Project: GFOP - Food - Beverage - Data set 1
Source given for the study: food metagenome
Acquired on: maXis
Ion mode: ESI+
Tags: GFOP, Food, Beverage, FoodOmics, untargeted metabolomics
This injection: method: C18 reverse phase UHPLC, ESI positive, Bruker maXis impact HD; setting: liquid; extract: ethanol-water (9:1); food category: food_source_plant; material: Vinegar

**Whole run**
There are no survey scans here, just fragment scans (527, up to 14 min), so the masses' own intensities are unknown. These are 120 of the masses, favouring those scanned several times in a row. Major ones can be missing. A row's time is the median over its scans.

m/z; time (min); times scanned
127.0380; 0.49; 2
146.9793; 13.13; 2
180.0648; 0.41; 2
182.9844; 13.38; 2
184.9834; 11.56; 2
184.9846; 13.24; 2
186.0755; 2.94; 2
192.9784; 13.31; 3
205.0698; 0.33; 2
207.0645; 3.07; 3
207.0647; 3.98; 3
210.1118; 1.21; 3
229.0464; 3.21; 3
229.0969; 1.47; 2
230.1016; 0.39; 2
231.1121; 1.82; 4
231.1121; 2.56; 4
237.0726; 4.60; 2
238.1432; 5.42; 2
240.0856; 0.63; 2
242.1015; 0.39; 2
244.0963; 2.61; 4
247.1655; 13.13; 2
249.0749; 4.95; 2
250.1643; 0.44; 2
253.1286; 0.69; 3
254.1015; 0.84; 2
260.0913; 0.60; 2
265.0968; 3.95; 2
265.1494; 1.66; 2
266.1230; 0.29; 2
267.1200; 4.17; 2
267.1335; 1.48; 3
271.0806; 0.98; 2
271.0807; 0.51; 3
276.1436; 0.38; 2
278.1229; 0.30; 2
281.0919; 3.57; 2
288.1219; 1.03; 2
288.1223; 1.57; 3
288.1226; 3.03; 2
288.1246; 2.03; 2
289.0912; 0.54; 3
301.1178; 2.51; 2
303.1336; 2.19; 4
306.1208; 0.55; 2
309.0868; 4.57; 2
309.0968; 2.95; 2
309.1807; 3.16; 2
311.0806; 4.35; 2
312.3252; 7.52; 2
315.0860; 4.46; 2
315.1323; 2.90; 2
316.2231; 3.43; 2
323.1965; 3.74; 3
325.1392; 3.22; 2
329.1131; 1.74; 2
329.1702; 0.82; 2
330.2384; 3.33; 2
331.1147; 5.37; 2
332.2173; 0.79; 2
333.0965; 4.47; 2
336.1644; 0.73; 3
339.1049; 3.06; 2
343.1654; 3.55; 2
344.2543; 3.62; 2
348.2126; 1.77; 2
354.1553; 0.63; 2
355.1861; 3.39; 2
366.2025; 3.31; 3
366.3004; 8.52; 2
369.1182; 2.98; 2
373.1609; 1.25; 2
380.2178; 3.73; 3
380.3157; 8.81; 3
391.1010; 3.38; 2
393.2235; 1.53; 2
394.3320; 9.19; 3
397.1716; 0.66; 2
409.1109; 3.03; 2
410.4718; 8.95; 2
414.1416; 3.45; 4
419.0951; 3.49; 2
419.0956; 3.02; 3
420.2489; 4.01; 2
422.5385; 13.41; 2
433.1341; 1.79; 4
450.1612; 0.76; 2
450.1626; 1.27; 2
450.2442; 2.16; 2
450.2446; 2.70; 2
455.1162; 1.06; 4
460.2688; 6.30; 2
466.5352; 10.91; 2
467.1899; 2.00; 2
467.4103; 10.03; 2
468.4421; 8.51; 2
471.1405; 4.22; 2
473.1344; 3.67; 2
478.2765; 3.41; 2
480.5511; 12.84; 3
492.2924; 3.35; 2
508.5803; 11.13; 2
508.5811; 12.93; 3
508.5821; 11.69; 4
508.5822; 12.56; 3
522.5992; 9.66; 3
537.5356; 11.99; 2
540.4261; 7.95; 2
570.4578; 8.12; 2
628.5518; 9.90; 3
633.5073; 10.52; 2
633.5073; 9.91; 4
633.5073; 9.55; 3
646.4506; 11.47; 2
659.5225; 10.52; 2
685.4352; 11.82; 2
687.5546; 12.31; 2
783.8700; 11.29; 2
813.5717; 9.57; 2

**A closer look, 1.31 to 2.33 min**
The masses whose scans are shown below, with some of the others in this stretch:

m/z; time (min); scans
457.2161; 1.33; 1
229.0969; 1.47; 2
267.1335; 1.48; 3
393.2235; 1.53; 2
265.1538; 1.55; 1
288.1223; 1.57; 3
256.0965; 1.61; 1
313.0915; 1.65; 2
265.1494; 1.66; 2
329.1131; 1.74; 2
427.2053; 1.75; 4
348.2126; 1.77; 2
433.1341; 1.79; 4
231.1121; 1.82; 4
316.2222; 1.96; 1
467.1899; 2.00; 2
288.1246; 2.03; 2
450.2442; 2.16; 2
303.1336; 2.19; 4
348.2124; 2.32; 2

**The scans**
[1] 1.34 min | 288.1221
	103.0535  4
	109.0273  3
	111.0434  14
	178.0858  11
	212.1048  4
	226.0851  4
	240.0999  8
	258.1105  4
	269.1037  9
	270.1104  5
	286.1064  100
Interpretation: Tentative composition C16H18NO4+. This scan alone may not settle the call.

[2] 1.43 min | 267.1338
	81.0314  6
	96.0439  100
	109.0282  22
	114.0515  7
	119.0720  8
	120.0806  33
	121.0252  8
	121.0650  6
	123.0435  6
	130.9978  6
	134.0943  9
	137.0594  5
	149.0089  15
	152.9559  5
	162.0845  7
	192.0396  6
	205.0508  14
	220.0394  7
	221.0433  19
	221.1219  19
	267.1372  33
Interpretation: C13H19N2O4+; most likely C13H18N2O4 as [M+H]+. No structure assigned. This scan alone may not settle the call. (p = 0.74).
Peak formulas, by exact mass:
  137.0594 = C8H9O2+
  123.0435 = C7H7O2+
  121.0650 = C8H9O+
  121.0252 = C2H5N2O4+
  120.0806 = C8H10N+
  109.0282 = C6H5O2+
  96.0439 = C5H6NO+

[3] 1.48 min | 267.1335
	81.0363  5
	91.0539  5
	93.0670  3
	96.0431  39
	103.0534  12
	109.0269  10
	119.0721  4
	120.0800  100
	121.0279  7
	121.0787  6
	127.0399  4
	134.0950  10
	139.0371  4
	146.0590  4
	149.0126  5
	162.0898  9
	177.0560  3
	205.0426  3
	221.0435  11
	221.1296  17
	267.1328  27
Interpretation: C13H19N2O4+; most likely C13H18N2O4 as [M+H]+. No structure assigned. (p = 0.80). Likely class: Carboxylic acids and derivatives.
Peak formulas, by exact mass:
  267.1328 = C13H19N2O4+ (precursor)
  162.0898 = C10H12NO+
  146.0590 = C9H8NO+
  134.0950 = C9H12N+
  121.0279 = C7H5O2+
  120.0800 = C8H10N+
  109.0269 = C6H5O2+
  103.0534 = C8H7+
  96.0431 = C5H6NO+
  91.0539 = C7H7+

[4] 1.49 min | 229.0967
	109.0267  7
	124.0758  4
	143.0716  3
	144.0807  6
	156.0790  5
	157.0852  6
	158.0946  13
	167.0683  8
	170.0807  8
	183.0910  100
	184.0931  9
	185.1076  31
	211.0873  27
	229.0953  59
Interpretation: C13H13N2O2+; most likely C13H12N2O2 as [M+H]+. No structure assigned. (p = 0.96).
Peak formulas, by exact mass:
  229.0953 = C13H13N2O2+ (precursor)
  211.0873 = C13H11N2O+ (H2O lost)
  185.1076 = C12H13N2+ (CO2 lost)
  183.0910 = C12H11N2+ (CH2O2 lost)
  158.0946 = C11H12N+ (C2HNO2 lost)
  156.0790 = C11H10N+ (C2H3NO2 lost)
  144.0807 = C10H10N+ (C3H3NO2 lost)
  109.0267 = C6H5O2+

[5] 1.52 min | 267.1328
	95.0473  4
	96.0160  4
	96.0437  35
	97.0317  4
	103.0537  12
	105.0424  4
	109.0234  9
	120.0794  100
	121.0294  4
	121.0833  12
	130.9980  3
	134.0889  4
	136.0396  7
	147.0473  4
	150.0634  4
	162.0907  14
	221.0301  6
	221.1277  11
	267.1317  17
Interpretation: C13H19N2O4+; most likely C13H18N2O4 as [M+H]+. No structure assigned. This scan alone may not settle the call. (p = 0.74).
Peak formulas, by exact mass:
  267.1317 = C13H19N2O4+ (precursor)
  221.1277 = C12H17N2O2+ (CH2O2 lost)
  162.0907 = C10H12NO+
  136.0396 = C7H6NO2+
  120.0794 = C8H10N+
  103.0537 = C8H7+
  96.0437 = C5H6NO+
  95.0473 = C6H7O+

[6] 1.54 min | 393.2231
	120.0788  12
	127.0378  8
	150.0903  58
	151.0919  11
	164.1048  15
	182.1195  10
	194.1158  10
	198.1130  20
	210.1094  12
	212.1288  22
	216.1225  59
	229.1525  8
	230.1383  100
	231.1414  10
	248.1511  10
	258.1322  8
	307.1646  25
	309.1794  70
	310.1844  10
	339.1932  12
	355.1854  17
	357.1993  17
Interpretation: C17H33N2O8+; most likely C17H32N2O8 as [M+H]+. No structure assigned. (p = 0.94). Likely class: Carboxylic acids and derivatives.
Peak formulas, by exact mass:
  357.1993 = C17H29N2O6+ (2 H2O lost)
  309.1794 = C16H25N2O4+
  307.1646 = C16H23N2O4+
  258.1322 = C12H20NO5+
  230.1383 = C11H20NO4+
  229.1525 = C11H21N2O3+
  216.1225 = C10H18NO4+
  212.1288 = C11H18NO3+
  198.1130 = C10H16NO3+
  194.1158 = C11H16NO2+
  164.1048 = C10H14NO+
  150.0903 = C9H12NO+
  127.0378 = C6H7O3+
  120.0788 = C8H10N+

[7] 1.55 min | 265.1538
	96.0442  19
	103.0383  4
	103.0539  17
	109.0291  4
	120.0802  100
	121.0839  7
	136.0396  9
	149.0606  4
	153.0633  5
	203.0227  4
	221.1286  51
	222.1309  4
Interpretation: C14H21N2O3+; most likely C14H20N2O3 as [M+H]+. No structure assigned. (p = 0.94). Likely class: Carboxylic acids and derivatives.
Candidates for C14H20N2O3 [M+H]+, with the chance of each:
  Valylphenylalanine, CC(C)C(N)C(=O)NC(Cc1ccccc1)C(=O)O (0.16)
  Phenylalanylvaline, CC(C)C(NC(=O)C(N)Cc1ccccc1)C(=O)O (0.04)
  something else (0.80)
Peak formulas, by exact mass:
  221.1286 = C12H17N2O2+ (C2H4O lost)
  136.0396 = C7H6NO2+
  120.0802 = C8H10N+
  109.0291 = C6H5O2+
  103.0539 = C8H7+
  103.0383 = C4H7O3+
  96.0442 = C5H6NO+

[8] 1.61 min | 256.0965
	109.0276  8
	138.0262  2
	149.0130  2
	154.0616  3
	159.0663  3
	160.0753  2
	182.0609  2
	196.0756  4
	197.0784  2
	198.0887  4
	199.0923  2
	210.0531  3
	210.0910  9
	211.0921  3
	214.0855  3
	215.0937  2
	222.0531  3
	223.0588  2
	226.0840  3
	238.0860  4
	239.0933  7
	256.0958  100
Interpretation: Ion formula C15H14NO3+; adduct and structure open. (p = 0.99).
Peak formulas, by exact mass:
  256.0958 = C15H14NO3+ (precursor)
  238.0860 = C15H12NO2+ (H2O lost)
  226.0840 = C14H12NO2+ (CH2O lost)
  222.0531 = C14H8NO2+
  214.0855 = C13H12NO2+ (C2H2O lost)
  210.0910 = C14H12NO+ (CH2O2 lost)
  210.0531 = C13H8NO2+ (C2H6O lost)
  198.0887 = C13H12NO+ (C2H2O2 lost)
  196.0756 = C13H10NO+ (C2H4O2 lost)
  160.0753 = C10H10NO+ (C5H4O2 lost)
  109.0276 = C6H5O2+

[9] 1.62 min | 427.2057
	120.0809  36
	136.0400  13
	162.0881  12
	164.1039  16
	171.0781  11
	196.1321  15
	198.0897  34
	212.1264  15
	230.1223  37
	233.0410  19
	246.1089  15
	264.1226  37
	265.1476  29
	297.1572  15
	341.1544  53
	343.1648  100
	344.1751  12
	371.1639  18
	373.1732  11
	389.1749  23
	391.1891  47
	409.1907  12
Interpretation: C20H31N2O8+; most likely C20H30N2O8 as [M+H]+. No structure assigned. This scan alone may not settle the call. (p = 0.83).
Candidates for C20H30N2O8 [M+H]+, with the chance of each:
  CC(C)C(NC(=O)C(Cc1ccccc1)NCC(=O)C(O)C(O)C(O)CO)C(=O)O (in silico) (0.11)
  something else (0.89)
Peak formulas, by exact mass:
  373.1732 = C20H25N2O5+ (3 H2O lost)
  343.1648 = C19H23N2O4+
  297.1572 = C18H21N2O2+
  264.1226 = C14H18NO4+
  233.0410 = C7H9N2O7+
  212.1264 = C11H18NO3+
  198.0897 = C13H12NO+
  196.1321 = C11H18NO2+
  136.0400 = C7H6NO2+
  120.0809 = C8H10N+

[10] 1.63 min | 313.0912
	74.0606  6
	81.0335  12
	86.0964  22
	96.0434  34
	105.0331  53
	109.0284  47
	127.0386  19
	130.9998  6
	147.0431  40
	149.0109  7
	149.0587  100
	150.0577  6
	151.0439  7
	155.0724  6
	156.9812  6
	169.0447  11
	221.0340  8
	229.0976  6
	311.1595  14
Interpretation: By mass alone: 86.0964 C5H12N+, 74.0606 C3H8NO+. Commonly read as 86.0964 (leucine or isoleucine immonium), though other structures fit.

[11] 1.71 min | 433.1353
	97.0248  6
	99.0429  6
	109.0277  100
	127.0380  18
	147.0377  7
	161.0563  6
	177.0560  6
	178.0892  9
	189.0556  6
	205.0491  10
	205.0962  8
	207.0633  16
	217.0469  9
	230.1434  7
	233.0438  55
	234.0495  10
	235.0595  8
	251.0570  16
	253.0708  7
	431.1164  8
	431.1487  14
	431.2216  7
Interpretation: Tentative composition C18H25O12+. This ion alone may not settle the call. (p = 0.61).
Peak formulas, by exact mass:
  253.0708 = C12H13O6+
  235.0595 = C12H11O5+
  233.0438 = C12H9O5+
  217.0469 = C12H9O4+
  207.0633 = C11H11O4+
  205.0491 = C11H9O4+
  127.0380 = C6H7O3+
  109.0277 = C6H5O2+
  99.0429 = C5H7O2+

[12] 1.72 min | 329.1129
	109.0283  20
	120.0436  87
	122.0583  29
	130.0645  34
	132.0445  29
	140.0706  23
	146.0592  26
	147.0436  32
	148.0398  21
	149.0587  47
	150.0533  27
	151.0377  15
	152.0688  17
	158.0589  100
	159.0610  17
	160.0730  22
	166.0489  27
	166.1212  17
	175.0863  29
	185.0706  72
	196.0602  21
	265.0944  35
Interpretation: C17H17N2O5+; most likely C17H16N2O5 as [M+H]+. No structure assigned. (p = 0.71).
Peak formulas, by exact mass:
  265.0944 = C16H13N2O2+ (CH2O2 + H2O lost)
  196.0602 = C9H10NO4+
  185.0706 = C11H9N2O+
  175.0863 = C10H11N2O+
  166.0489 = C8H8NO3+
  158.0589 = C10H8NO+
  152.0688 = C8H10NO2+
  151.0377 = C8H7O3+
  150.0533 = C8H8NO2+
  149.0587 = C9H9O2+
  148.0398 = C8H6NO2+
  147.0436 = C9H7O2+
  146.0592 = C9H8NO+
  140.0706 = C7H10NO2+
  132.0445 = C8H6NO+
  130.0645 = C9H8N+
  122.0583 = C7H8NO+
  120.0436 = C7H6NO+
  109.0283 = C6H5O2+

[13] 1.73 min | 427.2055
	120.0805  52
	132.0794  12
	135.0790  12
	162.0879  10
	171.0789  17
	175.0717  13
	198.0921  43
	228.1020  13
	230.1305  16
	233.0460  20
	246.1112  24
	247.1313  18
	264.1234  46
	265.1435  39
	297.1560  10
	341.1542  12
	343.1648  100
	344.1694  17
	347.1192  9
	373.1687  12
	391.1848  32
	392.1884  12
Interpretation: C20H31N2O8+; most likely C20H30N2O8 as [M+H]+. No structure assigned. This scan alone may not settle the call. (p = 0.86).
Candidates for C20H30N2O8 [M+H]+, with the chance of each:
  COc1cc(C=CC(=O)NCCCCNCC(=O)C(O)C(O)C(O)CO)ccc1O (in silico) (0.17)
  something else (0.83)
Peak formulas, by exact mass:
  391.1848 = C20H27N2O6+ (2 H2O lost)
  347.1192 = C17H19N2O6+
  343.1648 = C19H23N2O4+
  265.1435 = C15H21O4+
  264.1234 = C14H18NO4+
  247.1313 = C15H19O3+
  246.1112 = C14H16NO3+
  228.1020 = C14H14NO2+
  198.0921 = C13H12NO+
  175.0717 = C6H11N2O4+
  171.0789 = C12H11O+
  135.0790 = C9H11O+
  132.0794 = C9H10N+
  120.0805 = C8H10N+

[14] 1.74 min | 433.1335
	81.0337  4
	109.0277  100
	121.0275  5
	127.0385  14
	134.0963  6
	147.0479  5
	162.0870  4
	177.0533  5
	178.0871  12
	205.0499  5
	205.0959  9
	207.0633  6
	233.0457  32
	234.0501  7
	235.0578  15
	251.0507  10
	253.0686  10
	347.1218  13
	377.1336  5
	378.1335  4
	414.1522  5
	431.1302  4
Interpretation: Losses from the precursor: C12H20O10 to 109.0277. By mass alone: 134.0963 C9H12N+.

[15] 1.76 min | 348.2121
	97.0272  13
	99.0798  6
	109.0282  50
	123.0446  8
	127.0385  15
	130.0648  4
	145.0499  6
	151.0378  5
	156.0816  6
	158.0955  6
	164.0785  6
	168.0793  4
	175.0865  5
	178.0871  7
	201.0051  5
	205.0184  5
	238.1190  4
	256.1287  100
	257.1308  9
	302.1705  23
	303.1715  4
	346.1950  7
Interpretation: C15H30N3O6+; most likely C15H29N3O6 as [M+H]+. No structure assigned. This scan alone may not settle the call. (p = 0.81).
Peak formulas, by exact mass:
  302.1705 = C13H24N3O5+ (C2H6O lost)
  175.0865 = C10H11N2O+
  168.0793 = C12H10N+
  158.0955 = C11H12N+
  151.0378 = C8H7O3+
  145.0499 = C6H9O4+
  127.0385 = C6H7O3+
  123.0446 = C7H7O2+
  109.0282 = C6H5O2+
  99.0798 = C6H11O+
  97.0272 = C5H5O2+

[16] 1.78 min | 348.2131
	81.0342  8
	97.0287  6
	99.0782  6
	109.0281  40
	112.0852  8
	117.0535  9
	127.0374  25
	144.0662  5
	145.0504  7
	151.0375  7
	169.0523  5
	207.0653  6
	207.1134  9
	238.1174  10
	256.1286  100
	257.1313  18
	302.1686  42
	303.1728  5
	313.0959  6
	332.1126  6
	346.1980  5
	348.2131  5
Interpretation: C15H30N3O6+; most likely C15H29N3O6 as [M+H]+. No structure assigned. This scan alone may not settle the call. (p = 0.89).
Peak formulas, by exact mass:
  348.2131 = C15H30N3O6+ (precursor)
  302.1686 = C13H24N3O5+ (C2H6O lost)
  151.0375 = C8H7O3+
  144.0662 = C6H10NO3+
  127.0374 = C6H7O3+
  117.0535 = C5H9O3+
  112.0852 = C5H10N3+
  109.0281 = C6H5O2+
  97.0287 = C5H5O2+
  81.0342 = C5H5O+

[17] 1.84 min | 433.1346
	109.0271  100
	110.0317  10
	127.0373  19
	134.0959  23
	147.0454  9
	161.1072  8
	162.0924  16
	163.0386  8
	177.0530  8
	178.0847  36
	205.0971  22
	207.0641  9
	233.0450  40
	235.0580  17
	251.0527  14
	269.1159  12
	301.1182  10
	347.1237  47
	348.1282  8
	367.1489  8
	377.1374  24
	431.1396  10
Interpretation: Losses from the precursor: C12H20O10 to 109.0271. By mass alone: 134.0959 C9H12N+.

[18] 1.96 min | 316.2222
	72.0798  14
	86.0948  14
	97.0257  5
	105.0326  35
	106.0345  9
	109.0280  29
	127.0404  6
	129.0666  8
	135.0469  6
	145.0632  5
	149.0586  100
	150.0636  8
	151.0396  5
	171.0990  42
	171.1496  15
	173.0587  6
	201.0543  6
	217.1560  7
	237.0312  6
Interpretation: Tentative composition C15H30N3O4+. (p = 0.60).
Candidates for C15H29N3O4 [M+H]+, with the chance of each:
  CC(C)C(N)C(=O)NC(C(=O)NC(C(=O)O)C(C)C)C(C)C (0.37)
  something else (0.63)
Peak formulas, by exact mass:
  173.0587 = C11H9O2+
  171.1496 = C9H19N2O+
  151.0396 = C8H7O3+
  149.0586 = C9H9O2+
  145.0632 = C10H9O+
  129.0666 = C5H9N2O2+
  109.0280 = C6H5O2+
  105.0326 = C7H5O+
  86.0948 = C5H12N+
  72.0798 = C4H10N+

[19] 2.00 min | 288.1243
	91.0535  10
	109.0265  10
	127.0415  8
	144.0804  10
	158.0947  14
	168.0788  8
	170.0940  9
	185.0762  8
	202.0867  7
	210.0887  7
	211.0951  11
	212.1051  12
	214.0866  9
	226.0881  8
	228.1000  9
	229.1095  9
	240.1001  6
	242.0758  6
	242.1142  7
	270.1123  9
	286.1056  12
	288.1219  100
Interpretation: C16H18NO4+; most likely C16H17NO4 as [M+H]+. No structure assigned. (p = 0.86).
Candidates for C16H17NO4 [M+H]+, with the chance of each:
  Noroxymorphone, O=C1CCC2(O)C3Cc4ccc(O)c5c4C2(CCN3)C1O5 (0.22)
  flexinine, OC1CC2N3CCC2(c2cc4c(cc2C3)OCO4)C2OC12 (0.04)
  something else (0.74)
Peak formulas, by exact mass:
  288.1219 = C16H18NO4+ (precursor)
  270.1123 = C16H16NO3+ (H2O lost)
  240.1001 = C15H14NO2+ (CH4O2 lost)
  228.1000 = C14H14NO2+ (C2H4O2 lost)
  214.0866 = C13H12NO2+ (C3H6O2 lost)
  212.1051 = C14H14NO+ (C2H4O3 lost)
  211.0951 = C11H15O4+ (C5H3N lost)
  210.0887 = C14H12NO+ (C2H6O3 lost)
  202.0867 = C12H12NO2+ (C4H6O2 lost)
  168.0788 = C12H10N+
  158.0947 = C11H12N+
  144.0804 = C10H10N+
  109.0265 = C6H5O2+
  91.0535 = C7H7+

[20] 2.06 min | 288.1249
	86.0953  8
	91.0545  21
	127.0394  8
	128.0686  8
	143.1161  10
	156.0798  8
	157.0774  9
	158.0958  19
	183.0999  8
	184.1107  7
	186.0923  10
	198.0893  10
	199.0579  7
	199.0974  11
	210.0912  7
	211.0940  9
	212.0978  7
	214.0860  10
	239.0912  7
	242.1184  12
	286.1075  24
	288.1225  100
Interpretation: C16H18NO4+; most likely C16H17NO4 as [M+H]+. No structure assigned. This scan alone may not settle the call. (p = 0.74).
Candidates for C16H17NO4 [M+H]+, with the chance of each:
  Noroxymorphone, O=C1CCC2(O)C3Cc4ccc(O)c5c4C2(CCN3)C1O5 (0.16)
  flexinine, OC1CC2N3CCC2(c2cc4c(cc2C3)OCO4)C2OC12 (0.03)
  something else (0.81)
Peak formulas, by exact mass:
  288.1225 = C16H18NO4+ (precursor)
  242.1184 = C15H16NO2+ (CH2O2 lost)
  214.0860 = C13H12NO2+ (C3H6O2 lost)
  211.0940 = C11H15O4+ (C5H3N lost)
  210.0912 = C14H12NO+ (C2H6O3 lost)
  198.0893 = C13H12NO+ (C3H6O3 lost)
  184.1107 = C13H14N+
  183.0999 = C10H15O3+
  158.0958 = C11H12N+
  156.0798 = C11H10N+
  128.0686 = C6H10NO2+
  127.0394 = C6H7O3+
  91.0545 = C7H7+
  86.0953 = C5H12N+

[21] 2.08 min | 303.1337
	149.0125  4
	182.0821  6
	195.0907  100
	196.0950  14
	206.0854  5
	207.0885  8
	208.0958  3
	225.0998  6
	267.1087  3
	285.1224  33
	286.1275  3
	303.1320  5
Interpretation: [M+H]+ of C16H18N2O4; best candidate, uncertain: Aspergillspin B, OCC(O)C(O)CC(O)c1nccc2c1[nH]c1ccccc12. (p = 0.61).
Candidates for C16H18N2O4 [M+H]+, with the chance of each:
  Aspergillspin B, OCC(O)C(O)CC(O)c1nccc2c1[nH]c1ccccc12 (0.61)
  something else (0.39)
Peak formulas, by exact mass:
  303.1320 = C16H19N2O4+ (precursor)
  285.1224 = C16H17N2O3+ (H2O lost)
  225.0998 = C14H13N2O+ (C2H6O3 lost)
  195.0907 = C13H11N2+

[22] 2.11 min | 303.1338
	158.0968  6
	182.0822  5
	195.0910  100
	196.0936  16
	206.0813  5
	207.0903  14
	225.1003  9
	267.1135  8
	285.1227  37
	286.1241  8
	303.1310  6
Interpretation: [M+H]+ of C16H18N2O4; best candidate, uncertain: Aspergillspin B, OCC(O)C(O)CC(O)c1nccc2c1[nH]c1ccccc12. (p = 0.61).
Candidates for C16H18N2O4 [M+H]+, with the chance of each:
  Aspergillspin B, OCC(O)C(O)CC(O)c1nccc2c1[nH]c1ccccc12 (0.61)
  something else (0.39)
Peak formulas, by exact mass:
  303.1310 = C16H19N2O4+ (precursor)
  285.1227 = C16H17N2O3+ (H2O lost)
  267.1135 = C16H15N2O2+ (2 H2O lost)
  225.1003 = C14H13N2O+ (C2H6O3 lost)
  207.0903 = C14H11N2+
  206.0813 = C11H12NO3+ (C5H7NO lost)
  195.0910 = C13H11N2+
  158.0968 = C11H12N+

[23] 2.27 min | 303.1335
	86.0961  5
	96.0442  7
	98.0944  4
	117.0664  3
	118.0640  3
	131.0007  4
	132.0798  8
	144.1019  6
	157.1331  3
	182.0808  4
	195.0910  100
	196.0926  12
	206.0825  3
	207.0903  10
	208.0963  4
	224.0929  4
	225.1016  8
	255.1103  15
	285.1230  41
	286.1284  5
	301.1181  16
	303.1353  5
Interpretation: [M+H]+ of C16H18N2O4; best candidate, uncertain: Aspergillspin B, OCC(O)C(O)CC(O)c1nccc2c1[nH]c1ccccc12. (p = 0.59).
Candidates for C16H18N2O4 [M+H]+, with the chance of each:
  Aspergillspin B, OCC(O)C(O)CC(O)c1nccc2c1[nH]c1ccccc12 (0.59)
  something else (0.41)
Peak formulas, by exact mass:
  303.1353 = C16H19N2O4+ (precursor)
  285.1230 = C16H17N2O3+ (H2O lost)
  255.1103 = C15H15N2O2+ (CH4O2 lost)
  225.1016 = C14H13N2O+ (C2H6O3 lost)
  207.0903 = C14H11N2+
  195.0910 = C13H11N2+
  182.0808 = C9H12NO3+
  144.1019 = C7H14NO2+
  132.0798 = C9H10N+
  96.0442 = C5H6NO+
  86.0961 = C5H12N+

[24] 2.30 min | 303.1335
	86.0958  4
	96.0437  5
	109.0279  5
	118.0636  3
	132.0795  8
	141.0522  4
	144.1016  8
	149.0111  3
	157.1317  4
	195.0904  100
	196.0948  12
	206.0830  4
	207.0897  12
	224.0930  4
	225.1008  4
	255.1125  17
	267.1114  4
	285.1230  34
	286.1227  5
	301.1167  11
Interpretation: [M+H]+ of C16H18N2O4; best candidate, uncertain: Aspergillspin B, OCC(O)C(O)CC(O)c1nccc2c1[nH]c1ccccc12. (p = 0.59).
Candidates for C16H18N2O4 [M+H]+, with the chance of each:
  Aspergillspin B, OCC(O)C(O)CC(O)c1nccc2c1[nH]c1ccccc12 (0.59)
  something else (0.41)
Peak formulas, by exact mass:
  285.1230 = C16H17N2O3+ (H2O lost)
  255.1125 = C15H15N2O2+ (CH4O2 lost)
  225.1008 = C14H13N2O+ (C2H6O3 lost)
  207.0897 = C14H11N2+
  195.0904 = C13H11N2+
  144.1016 = C7H14NO2+
  132.0795 = C9H10N+
  109.0279 = C6H5O2+
  96.0437 = C5H6NO+

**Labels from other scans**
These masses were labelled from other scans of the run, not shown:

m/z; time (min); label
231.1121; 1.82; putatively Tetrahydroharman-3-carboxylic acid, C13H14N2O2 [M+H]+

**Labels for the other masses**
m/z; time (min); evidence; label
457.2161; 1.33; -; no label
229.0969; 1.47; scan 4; probably C13H12N2O2 [M+H]+
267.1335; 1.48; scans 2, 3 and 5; probably C13H18N2O4 [M+H]+
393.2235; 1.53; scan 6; probably C17H32N2O8 [M+H]+
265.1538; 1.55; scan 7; probably C14H20N2O3 [M+H]+
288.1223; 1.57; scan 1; tentatively C16H18NO4+
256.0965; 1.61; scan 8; C15H14NO3+
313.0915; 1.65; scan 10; no label
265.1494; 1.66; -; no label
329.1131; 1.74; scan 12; probably C17H16N2O5 [M+H]+
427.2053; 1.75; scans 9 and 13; probably C20H30N2O8 [M+H]+
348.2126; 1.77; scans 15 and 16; probably C15H29N3O6 [M+H]+
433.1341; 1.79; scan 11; tentatively C18H25O12+
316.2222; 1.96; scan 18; tentatively C15H30N3O4+
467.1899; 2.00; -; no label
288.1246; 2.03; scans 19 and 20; probably C16H17NO4 [M+H]+
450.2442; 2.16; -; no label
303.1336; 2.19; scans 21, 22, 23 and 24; tentatively Aspergillspin B, C16H18N2O4 [M+H]+
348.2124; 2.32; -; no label